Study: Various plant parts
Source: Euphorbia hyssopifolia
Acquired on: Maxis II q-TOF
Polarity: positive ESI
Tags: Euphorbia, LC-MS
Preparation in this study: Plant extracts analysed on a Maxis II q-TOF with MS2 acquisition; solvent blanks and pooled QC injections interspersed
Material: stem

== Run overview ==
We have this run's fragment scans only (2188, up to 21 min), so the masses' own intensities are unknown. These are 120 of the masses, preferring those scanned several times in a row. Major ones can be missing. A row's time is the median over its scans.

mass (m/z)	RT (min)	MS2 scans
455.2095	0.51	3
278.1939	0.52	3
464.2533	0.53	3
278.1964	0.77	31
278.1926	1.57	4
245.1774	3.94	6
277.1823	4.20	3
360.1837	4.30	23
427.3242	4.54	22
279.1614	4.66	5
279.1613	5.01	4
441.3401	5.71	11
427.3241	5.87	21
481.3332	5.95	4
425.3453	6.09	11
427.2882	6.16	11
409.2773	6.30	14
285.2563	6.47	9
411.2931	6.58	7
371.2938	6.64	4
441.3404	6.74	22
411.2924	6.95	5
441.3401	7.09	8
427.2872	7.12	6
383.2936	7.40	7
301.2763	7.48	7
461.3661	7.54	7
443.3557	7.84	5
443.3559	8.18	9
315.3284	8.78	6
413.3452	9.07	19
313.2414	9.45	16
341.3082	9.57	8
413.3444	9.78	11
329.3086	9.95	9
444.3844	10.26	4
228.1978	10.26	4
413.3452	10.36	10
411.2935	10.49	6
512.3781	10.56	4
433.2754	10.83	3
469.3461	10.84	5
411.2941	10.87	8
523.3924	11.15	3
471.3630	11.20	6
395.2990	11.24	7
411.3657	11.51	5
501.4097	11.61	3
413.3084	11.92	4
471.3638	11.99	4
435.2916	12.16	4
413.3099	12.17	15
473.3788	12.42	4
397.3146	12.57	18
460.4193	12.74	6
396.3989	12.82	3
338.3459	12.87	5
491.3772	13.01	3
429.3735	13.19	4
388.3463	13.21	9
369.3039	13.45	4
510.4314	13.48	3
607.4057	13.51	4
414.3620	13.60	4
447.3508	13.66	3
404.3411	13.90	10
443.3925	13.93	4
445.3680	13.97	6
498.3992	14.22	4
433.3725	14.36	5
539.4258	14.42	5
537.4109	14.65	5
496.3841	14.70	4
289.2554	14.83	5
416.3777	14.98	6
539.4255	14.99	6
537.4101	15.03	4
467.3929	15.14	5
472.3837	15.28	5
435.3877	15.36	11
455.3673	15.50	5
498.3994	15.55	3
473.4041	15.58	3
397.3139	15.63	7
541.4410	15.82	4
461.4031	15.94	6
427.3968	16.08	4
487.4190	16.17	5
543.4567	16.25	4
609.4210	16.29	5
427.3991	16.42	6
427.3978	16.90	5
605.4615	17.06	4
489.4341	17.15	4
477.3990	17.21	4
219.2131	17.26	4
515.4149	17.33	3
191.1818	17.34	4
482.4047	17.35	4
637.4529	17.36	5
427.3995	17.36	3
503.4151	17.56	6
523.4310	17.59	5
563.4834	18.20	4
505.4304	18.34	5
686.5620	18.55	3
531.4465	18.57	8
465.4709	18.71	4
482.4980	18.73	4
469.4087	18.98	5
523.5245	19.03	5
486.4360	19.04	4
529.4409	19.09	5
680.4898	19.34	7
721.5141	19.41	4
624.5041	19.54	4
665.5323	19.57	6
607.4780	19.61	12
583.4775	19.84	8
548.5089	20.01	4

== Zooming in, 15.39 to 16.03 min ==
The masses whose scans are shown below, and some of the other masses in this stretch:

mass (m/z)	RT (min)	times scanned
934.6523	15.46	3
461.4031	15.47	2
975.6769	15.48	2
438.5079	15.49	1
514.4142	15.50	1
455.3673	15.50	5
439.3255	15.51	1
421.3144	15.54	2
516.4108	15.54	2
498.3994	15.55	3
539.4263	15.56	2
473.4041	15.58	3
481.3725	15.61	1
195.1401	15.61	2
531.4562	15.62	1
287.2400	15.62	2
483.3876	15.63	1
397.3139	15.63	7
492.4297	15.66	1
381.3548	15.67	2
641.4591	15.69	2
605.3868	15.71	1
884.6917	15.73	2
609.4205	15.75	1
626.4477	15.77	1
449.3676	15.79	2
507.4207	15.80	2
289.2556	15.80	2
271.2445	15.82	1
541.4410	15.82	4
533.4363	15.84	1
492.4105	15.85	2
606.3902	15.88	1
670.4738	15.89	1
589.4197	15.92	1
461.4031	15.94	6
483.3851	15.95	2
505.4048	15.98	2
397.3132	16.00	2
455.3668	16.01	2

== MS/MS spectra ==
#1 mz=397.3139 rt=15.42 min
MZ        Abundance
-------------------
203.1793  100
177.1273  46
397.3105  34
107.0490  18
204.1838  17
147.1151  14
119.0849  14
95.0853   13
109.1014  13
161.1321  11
Tentative composition C27H41O2+. This scan alone may not settle the call. Estimated probability 0.82.
Possible structures for C27H42O3 [M+H-H2O]+ (probability): delta7-Dafachronic acid, CC(CCCC(C)C1CCC2C3=CCC4CC(=O)CCC4(C)C3CCC21C)C(=O)O, p=15% | 16-Dehydroepicalcitriol, C=C1C(=CC=C2CCCC3(C)C(C(C)CCCC(C)(C)O)=CCC23)CC(O)CC1O, p=3% | other, p=82%
Peak assignments: m/z 397.3105 C27H41O2+ precursor | m/z 203.1793 C15H23+ | m/z 177.1273 C12H17O+ | m/z 161.1321 C12H17+ | m/z 119.0849 C9H11+ | m/z 109.1014 C8H13+ | m/z 107.0490 C7H7O+ | m/z 95.0853 C7H11+

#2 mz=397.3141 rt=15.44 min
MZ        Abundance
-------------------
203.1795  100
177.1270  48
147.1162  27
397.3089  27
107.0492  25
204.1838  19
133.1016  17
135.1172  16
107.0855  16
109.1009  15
Tentative composition C27H41O2+. This scan alone may not settle the call. Estimated probability 0.79.
Possible structures for C27H42O3 [M+H-H2O]+ (probability): delta7-Dafachronic acid, CC(CCCC(C)C1CCC2C3=CCC4CC(=O)CCC4(C)C3CCC21C)C(=O)O, p=15% | 16-Dehydroepicalcitriol, C=C1C(=CC=C2CCCC3(C)C(C(C)CCCC(C)(C)O)=CCC23)CC(O)CC1O, p=3% | other, p=82%
Peak assignments: m/z 397.3089 C27H41O2+ precursor | m/z 203.1795 C15H23+ | m/z 177.1270 C12H17O+ | m/z 135.1172 C10H15+ | m/z 133.1016 C10H13+ | m/z 109.1009 C8H13+ | m/z 107.0855 C8H11+ | m/z 107.0492 C7H7O+

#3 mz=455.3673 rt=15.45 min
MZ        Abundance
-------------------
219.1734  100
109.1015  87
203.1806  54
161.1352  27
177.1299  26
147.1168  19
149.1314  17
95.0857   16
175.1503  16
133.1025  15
Tentative composition C29H47N2O2+. Estimated probability 0.51.
Peak assignments: m/z 219.1734 C15H23O+ | m/z 203.1806 C15H23+ | m/z 133.1025 C10H13+ | m/z 109.1015 C8H13+ | m/z 95.0857 C7H11+

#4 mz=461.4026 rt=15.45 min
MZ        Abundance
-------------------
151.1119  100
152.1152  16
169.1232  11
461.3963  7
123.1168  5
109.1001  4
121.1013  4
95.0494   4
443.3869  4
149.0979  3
Tentative composition C30H53O3+. Estimated probability 0.81.
Peak assignments: m/z 461.3963 C30H53O3+ precursor | m/z 169.1232 C10H17O2+ | m/z 151.1119 C10H15O+

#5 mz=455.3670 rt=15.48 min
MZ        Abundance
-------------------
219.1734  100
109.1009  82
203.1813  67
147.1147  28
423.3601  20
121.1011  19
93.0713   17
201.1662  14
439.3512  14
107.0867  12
Tentative composition C29H47N2O2+. This scan alone may not settle the call. Estimated probability 0.75.
Peak assignments: m/z 219.1734 C15H23O+ | m/z 203.1813 C15H23+ | m/z 201.1662 C15H21+ | m/z 109.1009 C8H13+ | m/z 107.0867 C8H11+ | m/z 93.0713 C7H9+

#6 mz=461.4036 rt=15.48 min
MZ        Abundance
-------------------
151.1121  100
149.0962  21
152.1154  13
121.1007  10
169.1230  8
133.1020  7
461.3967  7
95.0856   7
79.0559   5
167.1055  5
Tentative composition C30H53O3+. This scan alone may not settle the call. Estimated probability 0.79.
Peak assignments: m/z 461.3967 C30H53O3+ precursor | m/z 169.1230 C10H17O2+ | m/z 167.1055 C10H15O2+ | m/z 151.1121 C10H15O+ | m/z 149.0962 C10H13O+ | m/z 133.1020 C10H13+ | m/z 95.0856 C7H11+ | m/z 79.0559 C6H7+

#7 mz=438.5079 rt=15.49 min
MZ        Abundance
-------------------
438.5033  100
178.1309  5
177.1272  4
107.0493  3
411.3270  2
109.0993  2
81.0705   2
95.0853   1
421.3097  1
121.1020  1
By mass alone: 81.0705 C6H9+. No formula scored well. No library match.

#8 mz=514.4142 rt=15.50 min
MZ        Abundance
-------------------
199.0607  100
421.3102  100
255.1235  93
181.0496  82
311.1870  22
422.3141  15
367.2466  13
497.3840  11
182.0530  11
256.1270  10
Ion C29H56NO6+, likely [M+NH4]+ of C29H52O6; structure open. Estimated probability 0.71.
Peak assignments: m/z 497.3840 C29H53O6+ (loss of NH3) | m/z 255.1235 C13H19O5+ | m/z 199.0607 C9H11O5+ | m/z 181.0496 C9H9O4+

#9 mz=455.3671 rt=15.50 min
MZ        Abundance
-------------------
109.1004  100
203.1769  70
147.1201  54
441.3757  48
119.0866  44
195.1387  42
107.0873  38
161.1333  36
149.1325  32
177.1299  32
Tentative composition C29H47N2O2+. This scan alone may not settle the call. Estimated probability 0.75.
Peak assignments: m/z 203.1769 C10H23N2O2+ | m/z 195.1387 C12H19O2+ | m/z 161.1333 C12H17+ | m/z 119.0866 C9H11+ | m/z 109.1004 C8H13+ | m/z 107.0873 C8H11+

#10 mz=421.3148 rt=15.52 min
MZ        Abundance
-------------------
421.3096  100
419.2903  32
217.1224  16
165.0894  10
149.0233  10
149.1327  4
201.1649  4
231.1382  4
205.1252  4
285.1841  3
Tentative composition C29H41O2+. Another ion of the same compound would help confirm this.

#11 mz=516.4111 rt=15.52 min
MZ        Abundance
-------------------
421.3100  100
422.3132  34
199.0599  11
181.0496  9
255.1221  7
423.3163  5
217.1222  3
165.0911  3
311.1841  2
Tentative composition C32H54NO4+. This scan alone may not settle the call. Estimated probability 0.54.
Peak assignments: m/z 421.3100 C29H41O2+ | m/z 181.0496 C9H9O4+

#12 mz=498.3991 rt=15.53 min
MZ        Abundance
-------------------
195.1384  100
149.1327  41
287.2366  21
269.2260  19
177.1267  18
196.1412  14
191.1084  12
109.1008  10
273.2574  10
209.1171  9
No formula scored well. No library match.

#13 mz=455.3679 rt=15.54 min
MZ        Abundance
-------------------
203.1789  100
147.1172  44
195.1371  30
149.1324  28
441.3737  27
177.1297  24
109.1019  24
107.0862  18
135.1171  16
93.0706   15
Tentative composition C29H47N2O2+. This scan alone may not settle the call. Estimated probability 0.64.
Peak assignments: m/z 203.1789 C15H23+ | m/z 195.1371 C12H19O2+ | m/z 135.1171 C10H15+ | m/z 109.1019 C8H13+ | m/z 107.0862 C8H11+ | m/z 93.0706 C7H9+

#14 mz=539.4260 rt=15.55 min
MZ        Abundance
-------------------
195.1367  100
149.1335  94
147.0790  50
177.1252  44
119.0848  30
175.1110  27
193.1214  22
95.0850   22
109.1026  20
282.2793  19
By mass alone: 109.1026 C8H13+. No formula scored well. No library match.

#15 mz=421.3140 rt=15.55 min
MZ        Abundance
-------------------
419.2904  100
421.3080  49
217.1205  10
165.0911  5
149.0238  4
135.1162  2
Tentative composition C29H41O2+. Another ion of the same compound would help confirm this.

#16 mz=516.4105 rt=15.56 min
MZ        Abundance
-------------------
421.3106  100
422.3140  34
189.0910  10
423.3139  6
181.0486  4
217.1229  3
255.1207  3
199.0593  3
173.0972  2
Candidate ion formulas, none certain: C32H54NO4+, score 0.08. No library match.

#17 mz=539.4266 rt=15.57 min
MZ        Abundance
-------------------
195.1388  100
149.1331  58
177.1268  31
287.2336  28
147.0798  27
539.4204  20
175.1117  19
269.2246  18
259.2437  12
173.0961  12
No formula scored well. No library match.

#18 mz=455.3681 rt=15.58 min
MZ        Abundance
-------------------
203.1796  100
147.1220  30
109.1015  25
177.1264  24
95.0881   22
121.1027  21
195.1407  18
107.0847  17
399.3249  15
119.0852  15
Tentative composition C29H47N2O2+. This scan alone may not settle the call. Estimated probability 0.57.
Peak assignments: m/z 399.3249 C27H43O2+ (loss of C2H4N2) | m/z 203.1796 C15H23+ | m/z 177.1264 C12H17O+ | m/z 119.0852 C9H11+ | m/z 109.1015 C8H13+ | m/z 107.0847 C8H11+

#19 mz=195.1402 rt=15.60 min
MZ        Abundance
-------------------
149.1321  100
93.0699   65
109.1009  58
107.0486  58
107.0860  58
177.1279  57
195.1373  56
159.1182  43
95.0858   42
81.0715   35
Ion C12H19O2+, likely [M+H]+ of C12H18O2; structure open. Estimated probability 0.87.
Peak assignments: m/z 195.1373 C12H19O2+ precursor | m/z 177.1279 C12H17O+ (loss of H2O) | m/z 159.1182 C12H15+ (loss of 2 H2O) | m/z 109.1009 C8H13+ (loss of C4H6O2) | m/z 107.0860 C8H11+ (loss of C4H8O2) | m/z 107.0486 C7H7O+ (loss of C5H12O) | m/z 95.0858 C7H11+ | m/z 93.0699 C7H9+ | m/z 81.0715 C6H9+

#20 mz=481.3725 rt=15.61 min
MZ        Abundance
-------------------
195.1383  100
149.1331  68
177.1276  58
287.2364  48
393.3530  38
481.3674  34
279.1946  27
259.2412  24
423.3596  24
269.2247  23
Tentative composition C32H49O3+. Estimated probability 0.86.
Peak assignments: m/z 481.3674 C32H49O3+ precursor | m/z 423.3596 C30H47O+ (loss of C2H2O2) | m/z 393.3530 C29H45+ (loss of C3H4O3) | m/z 287.2364 C20H31O+ | m/z 279.1946 C17H27O3+ | m/z 269.2247 C20H29+ | m/z 259.2412 C19H31+ | m/z 195.1383 C12H19O2+ | m/z 177.1276 C12H17O+

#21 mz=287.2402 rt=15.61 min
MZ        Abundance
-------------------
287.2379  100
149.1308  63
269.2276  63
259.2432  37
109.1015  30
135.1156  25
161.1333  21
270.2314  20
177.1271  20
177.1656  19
Composition C20H31O+; not identified further. This scan alone may not settle the call. Estimated probability 0.96.
Peak assignments: m/z 287.2379 C20H31O+ precursor | m/z 269.2276 C20H29+ (loss of H2O) | m/z 259.2432 C19H31+ (loss of CO) | m/z 177.1656 C13H21+ | m/z 177.1271 C12H17O+ | m/z 161.1333 C12H17+ | m/z 135.1156 C10H15+ | m/z 109.1015 C8H13+

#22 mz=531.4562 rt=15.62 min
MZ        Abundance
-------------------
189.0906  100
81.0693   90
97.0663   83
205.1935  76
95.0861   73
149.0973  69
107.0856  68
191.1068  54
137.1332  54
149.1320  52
By mass alone: 137.1332 C10H17+, 95.0861 C7H11+. Candidate ion formulas, none certain: C33H59N2O3+, score 0.11. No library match.

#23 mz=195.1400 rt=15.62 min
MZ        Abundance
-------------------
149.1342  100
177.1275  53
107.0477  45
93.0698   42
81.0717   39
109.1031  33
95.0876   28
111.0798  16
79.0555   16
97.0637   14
Ion C12H19O2+, likely [M+H]+ of C12H18O2; structure open. Estimated probability 0.85.
Peak assignments: m/z 177.1275 C12H17O+ (loss of H2O) | m/z 111.0798 C7H11O+ (loss of C5H8O) | m/z 109.1031 C8H13+ (loss of C4H6O2) | m/z 107.0477 C7H7O+ (loss of C5H12O) | m/z 97.0637 C6H9O+ (loss of C6H10O) | m/z 93.0698 C7H9+ | m/z 81.0717 C6H9+ | m/z 79.0555 C6H7+

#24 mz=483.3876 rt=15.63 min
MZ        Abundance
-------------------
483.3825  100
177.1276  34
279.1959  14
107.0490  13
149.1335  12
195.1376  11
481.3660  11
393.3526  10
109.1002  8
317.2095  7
Ion C32H51O3+, likely [M+H]+ of C32H50O3; structure open. Estimated probability 0.74. Likely class: Prenol lipids.
Peak assignments: m/z 483.3825 C32H51O3+ precursor | m/z 393.3526 C29H45+ (loss of C3H6O3) | m/z 317.2095 C20H29O3+ | m/z 279.1959 C17H27O3+ | m/z 195.1376 C12H19O2+ | m/z 177.1276 C12H17O+ | m/z 109.1002 C8H13+ | m/z 107.0490 C7H7O+

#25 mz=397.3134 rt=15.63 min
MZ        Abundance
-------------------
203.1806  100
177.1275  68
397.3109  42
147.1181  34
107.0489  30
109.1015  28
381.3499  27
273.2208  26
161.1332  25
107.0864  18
Tentative composition C27H41O2+. The call may need more than this one scan. Estimated probability 0.63.
Peak assignments: m/z 397.3109 C27H41O2+ precursor | m/z 273.2208 C19H29O+ | m/z 203.1806 C15H23+ | m/z 177.1275 C12H17O+ | m/z 161.1332 C12H17+ | m/z 109.1015 C8H13+ | m/z 107.0864 C8H11+ | m/z 107.0489 C7H7O+

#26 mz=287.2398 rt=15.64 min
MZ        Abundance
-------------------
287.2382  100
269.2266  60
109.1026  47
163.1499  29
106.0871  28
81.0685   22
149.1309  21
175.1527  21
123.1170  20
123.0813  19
By mass alone: 163.1499 C12H19+, 109.1026 C8H13+, 106.0871 C4H12NO2+. No formula scored well. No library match.

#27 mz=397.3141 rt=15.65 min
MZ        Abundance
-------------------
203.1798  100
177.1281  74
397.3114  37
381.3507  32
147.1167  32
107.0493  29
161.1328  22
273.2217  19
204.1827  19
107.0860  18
Tentative composition C27H41O2+. This scan alone may not settle the call. Estimated probability 0.50.
Peak assignments: m/z 397.3114 C27H41O2+ precursor | m/z 273.2217 C19H29O+ | m/z 203.1798 C15H23+ | m/z 177.1281 C12H17O+ | m/z 161.1328 C12H17+ | m/z 107.0860 C8H11+ | m/z 107.0493 C7H7O+

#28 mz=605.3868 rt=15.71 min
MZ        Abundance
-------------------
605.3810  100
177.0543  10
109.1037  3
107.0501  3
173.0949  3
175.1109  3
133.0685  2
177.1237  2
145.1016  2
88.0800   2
No formula scored well. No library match.

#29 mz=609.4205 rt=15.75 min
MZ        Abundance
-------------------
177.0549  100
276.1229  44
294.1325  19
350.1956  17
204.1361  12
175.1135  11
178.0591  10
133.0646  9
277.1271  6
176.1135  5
Tentative composition C38H57O6+. This scan alone may not settle the call. Estimated probability 0.77.
Peak assignments: m/z 177.0549 C10H9O3+ | m/z 175.1135 C12H15O+ | m/z 133.0646 C9H9O+

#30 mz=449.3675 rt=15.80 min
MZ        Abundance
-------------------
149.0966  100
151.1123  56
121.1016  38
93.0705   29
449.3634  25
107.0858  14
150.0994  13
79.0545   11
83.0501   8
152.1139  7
By mass alone: 93.0705 C7H9+. Candidate ion formulas, none certain: C28H49O4+, score 0.16. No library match.

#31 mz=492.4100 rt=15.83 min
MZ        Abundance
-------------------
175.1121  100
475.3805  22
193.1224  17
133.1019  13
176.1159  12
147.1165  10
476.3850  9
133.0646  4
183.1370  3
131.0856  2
Mass differences fit NH3 to 475.3805. Candidate ion formulas, none certain: C29H54N3O3+, score 0.47. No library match.

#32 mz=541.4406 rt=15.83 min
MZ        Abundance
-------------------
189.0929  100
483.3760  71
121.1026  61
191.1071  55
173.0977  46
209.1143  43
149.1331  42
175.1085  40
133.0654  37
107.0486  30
No formula scored well. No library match.

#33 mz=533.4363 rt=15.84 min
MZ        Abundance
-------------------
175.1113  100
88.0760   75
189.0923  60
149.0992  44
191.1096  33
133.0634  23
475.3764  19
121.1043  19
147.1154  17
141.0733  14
By mass alone: 88.0760 C4H10NO+. No formula scored well. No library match.

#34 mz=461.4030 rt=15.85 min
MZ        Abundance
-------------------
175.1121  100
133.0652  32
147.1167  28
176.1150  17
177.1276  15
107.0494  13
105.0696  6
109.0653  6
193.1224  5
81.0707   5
Tentative composition C30H53O3+. Estimated probability 0.86.
Peak assignments: m/z 193.1224 C12H17O2+ | m/z 177.1276 C12H17O+ | m/z 175.1121 C12H15O+ | m/z 133.0652 C9H9O+ | m/z 109.0653 C7H9O+ | m/z 107.0494 C7H7O+ | m/z 105.0696 C8H9+ | m/z 81.0707 C6H9+

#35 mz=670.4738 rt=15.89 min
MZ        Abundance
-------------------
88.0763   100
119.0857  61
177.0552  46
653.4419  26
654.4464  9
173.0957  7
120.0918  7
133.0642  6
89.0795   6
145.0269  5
Tentative composition C40H64NO7+. Estimated probability 0.51.
Peak assignments: m/z 653.4419 C40H61O7+ (loss of NH3) | m/z 177.0552 C10H9O3+ | m/z 173.0957 C12H13O+ | m/z 145.0269 C9H5O2+ | m/z 133.0642 C9H9O+ | m/z 119.0857 C9H11+ | m/z 88.0763 C4H10NO+

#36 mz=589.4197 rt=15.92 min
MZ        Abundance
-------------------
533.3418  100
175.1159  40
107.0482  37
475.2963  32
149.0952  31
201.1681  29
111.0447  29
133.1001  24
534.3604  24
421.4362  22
No formula scored well. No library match.

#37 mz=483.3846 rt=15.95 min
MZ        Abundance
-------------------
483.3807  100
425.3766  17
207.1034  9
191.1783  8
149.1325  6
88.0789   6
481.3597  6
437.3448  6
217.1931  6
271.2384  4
Composition C32H51O3+; not identified further. This scan alone may not settle the call. Estimated probability 0.94.
Peak assignments: m/z 483.3807 C32H51O3+ precursor | m/z 437.3448 C30H45O2+ (loss of C2H6O) | m/z 425.3766 C30H49O+ (loss of C2H2O2) | m/z 217.1931 C16H25+ | m/z 207.1034 C12H15O3+ | m/z 191.1783 C14H23+

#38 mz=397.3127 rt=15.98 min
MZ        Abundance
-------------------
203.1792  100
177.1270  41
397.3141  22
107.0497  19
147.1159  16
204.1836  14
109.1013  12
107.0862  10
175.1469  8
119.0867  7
Tentative composition C27H41O2+. This scan alone may not settle the call. Estimated probability 0.82.
Peak assignments: m/z 397.3141 C27H41O2+ precursor | m/z 203.1792 C15H23+ | m/z 177.1270 C12H17O+ | m/z 175.1469 C13H19+ | m/z 119.0867 C9H11+ | m/z 109.1013 C8H13+ | m/z 107.0862 C8H11+ | m/z 107.0497 C7H7O+

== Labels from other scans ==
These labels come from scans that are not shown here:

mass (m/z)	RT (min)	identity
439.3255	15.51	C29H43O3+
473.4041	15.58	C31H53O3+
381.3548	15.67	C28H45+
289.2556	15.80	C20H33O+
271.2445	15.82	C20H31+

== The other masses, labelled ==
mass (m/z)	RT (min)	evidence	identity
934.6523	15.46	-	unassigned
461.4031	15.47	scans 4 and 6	tentatively C30H53O3+
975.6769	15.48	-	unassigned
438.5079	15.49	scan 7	unassigned
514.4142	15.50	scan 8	probably C29H52O6 [M+NH4]+
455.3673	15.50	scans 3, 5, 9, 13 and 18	tentatively C29H47N2O2+
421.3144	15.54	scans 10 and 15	tentatively C29H41O2+
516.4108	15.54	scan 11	tentatively C32H54NO4+
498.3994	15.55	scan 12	unassigned
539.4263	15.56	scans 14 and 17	unassigned
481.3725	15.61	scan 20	tentatively C32H49O3+
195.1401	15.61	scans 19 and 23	probably C12H18O2 [M+H]+
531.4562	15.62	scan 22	unassigned
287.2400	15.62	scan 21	probably C20H31O+
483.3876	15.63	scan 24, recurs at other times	probably C32H50O3 [M+H]+ (perhaps background, or a peak's tail)
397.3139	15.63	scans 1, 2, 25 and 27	tentatively C27H41O2+
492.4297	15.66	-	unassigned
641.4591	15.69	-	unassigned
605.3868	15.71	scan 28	unassigned
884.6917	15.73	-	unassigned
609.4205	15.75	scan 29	tentatively C38H57O6+
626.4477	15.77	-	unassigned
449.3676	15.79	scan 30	unassigned
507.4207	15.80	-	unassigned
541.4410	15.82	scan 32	unassigned
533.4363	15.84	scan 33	unassigned
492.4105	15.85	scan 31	unassigned
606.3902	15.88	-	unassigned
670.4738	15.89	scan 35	tentatively C40H64NO7+
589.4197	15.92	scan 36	unassigned
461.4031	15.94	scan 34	tentatively C30H53O3+
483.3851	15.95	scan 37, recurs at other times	probably C32H51O3+ (perhaps background, or a peak's tail)
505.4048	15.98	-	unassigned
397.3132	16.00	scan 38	tentatively C27H41O2+
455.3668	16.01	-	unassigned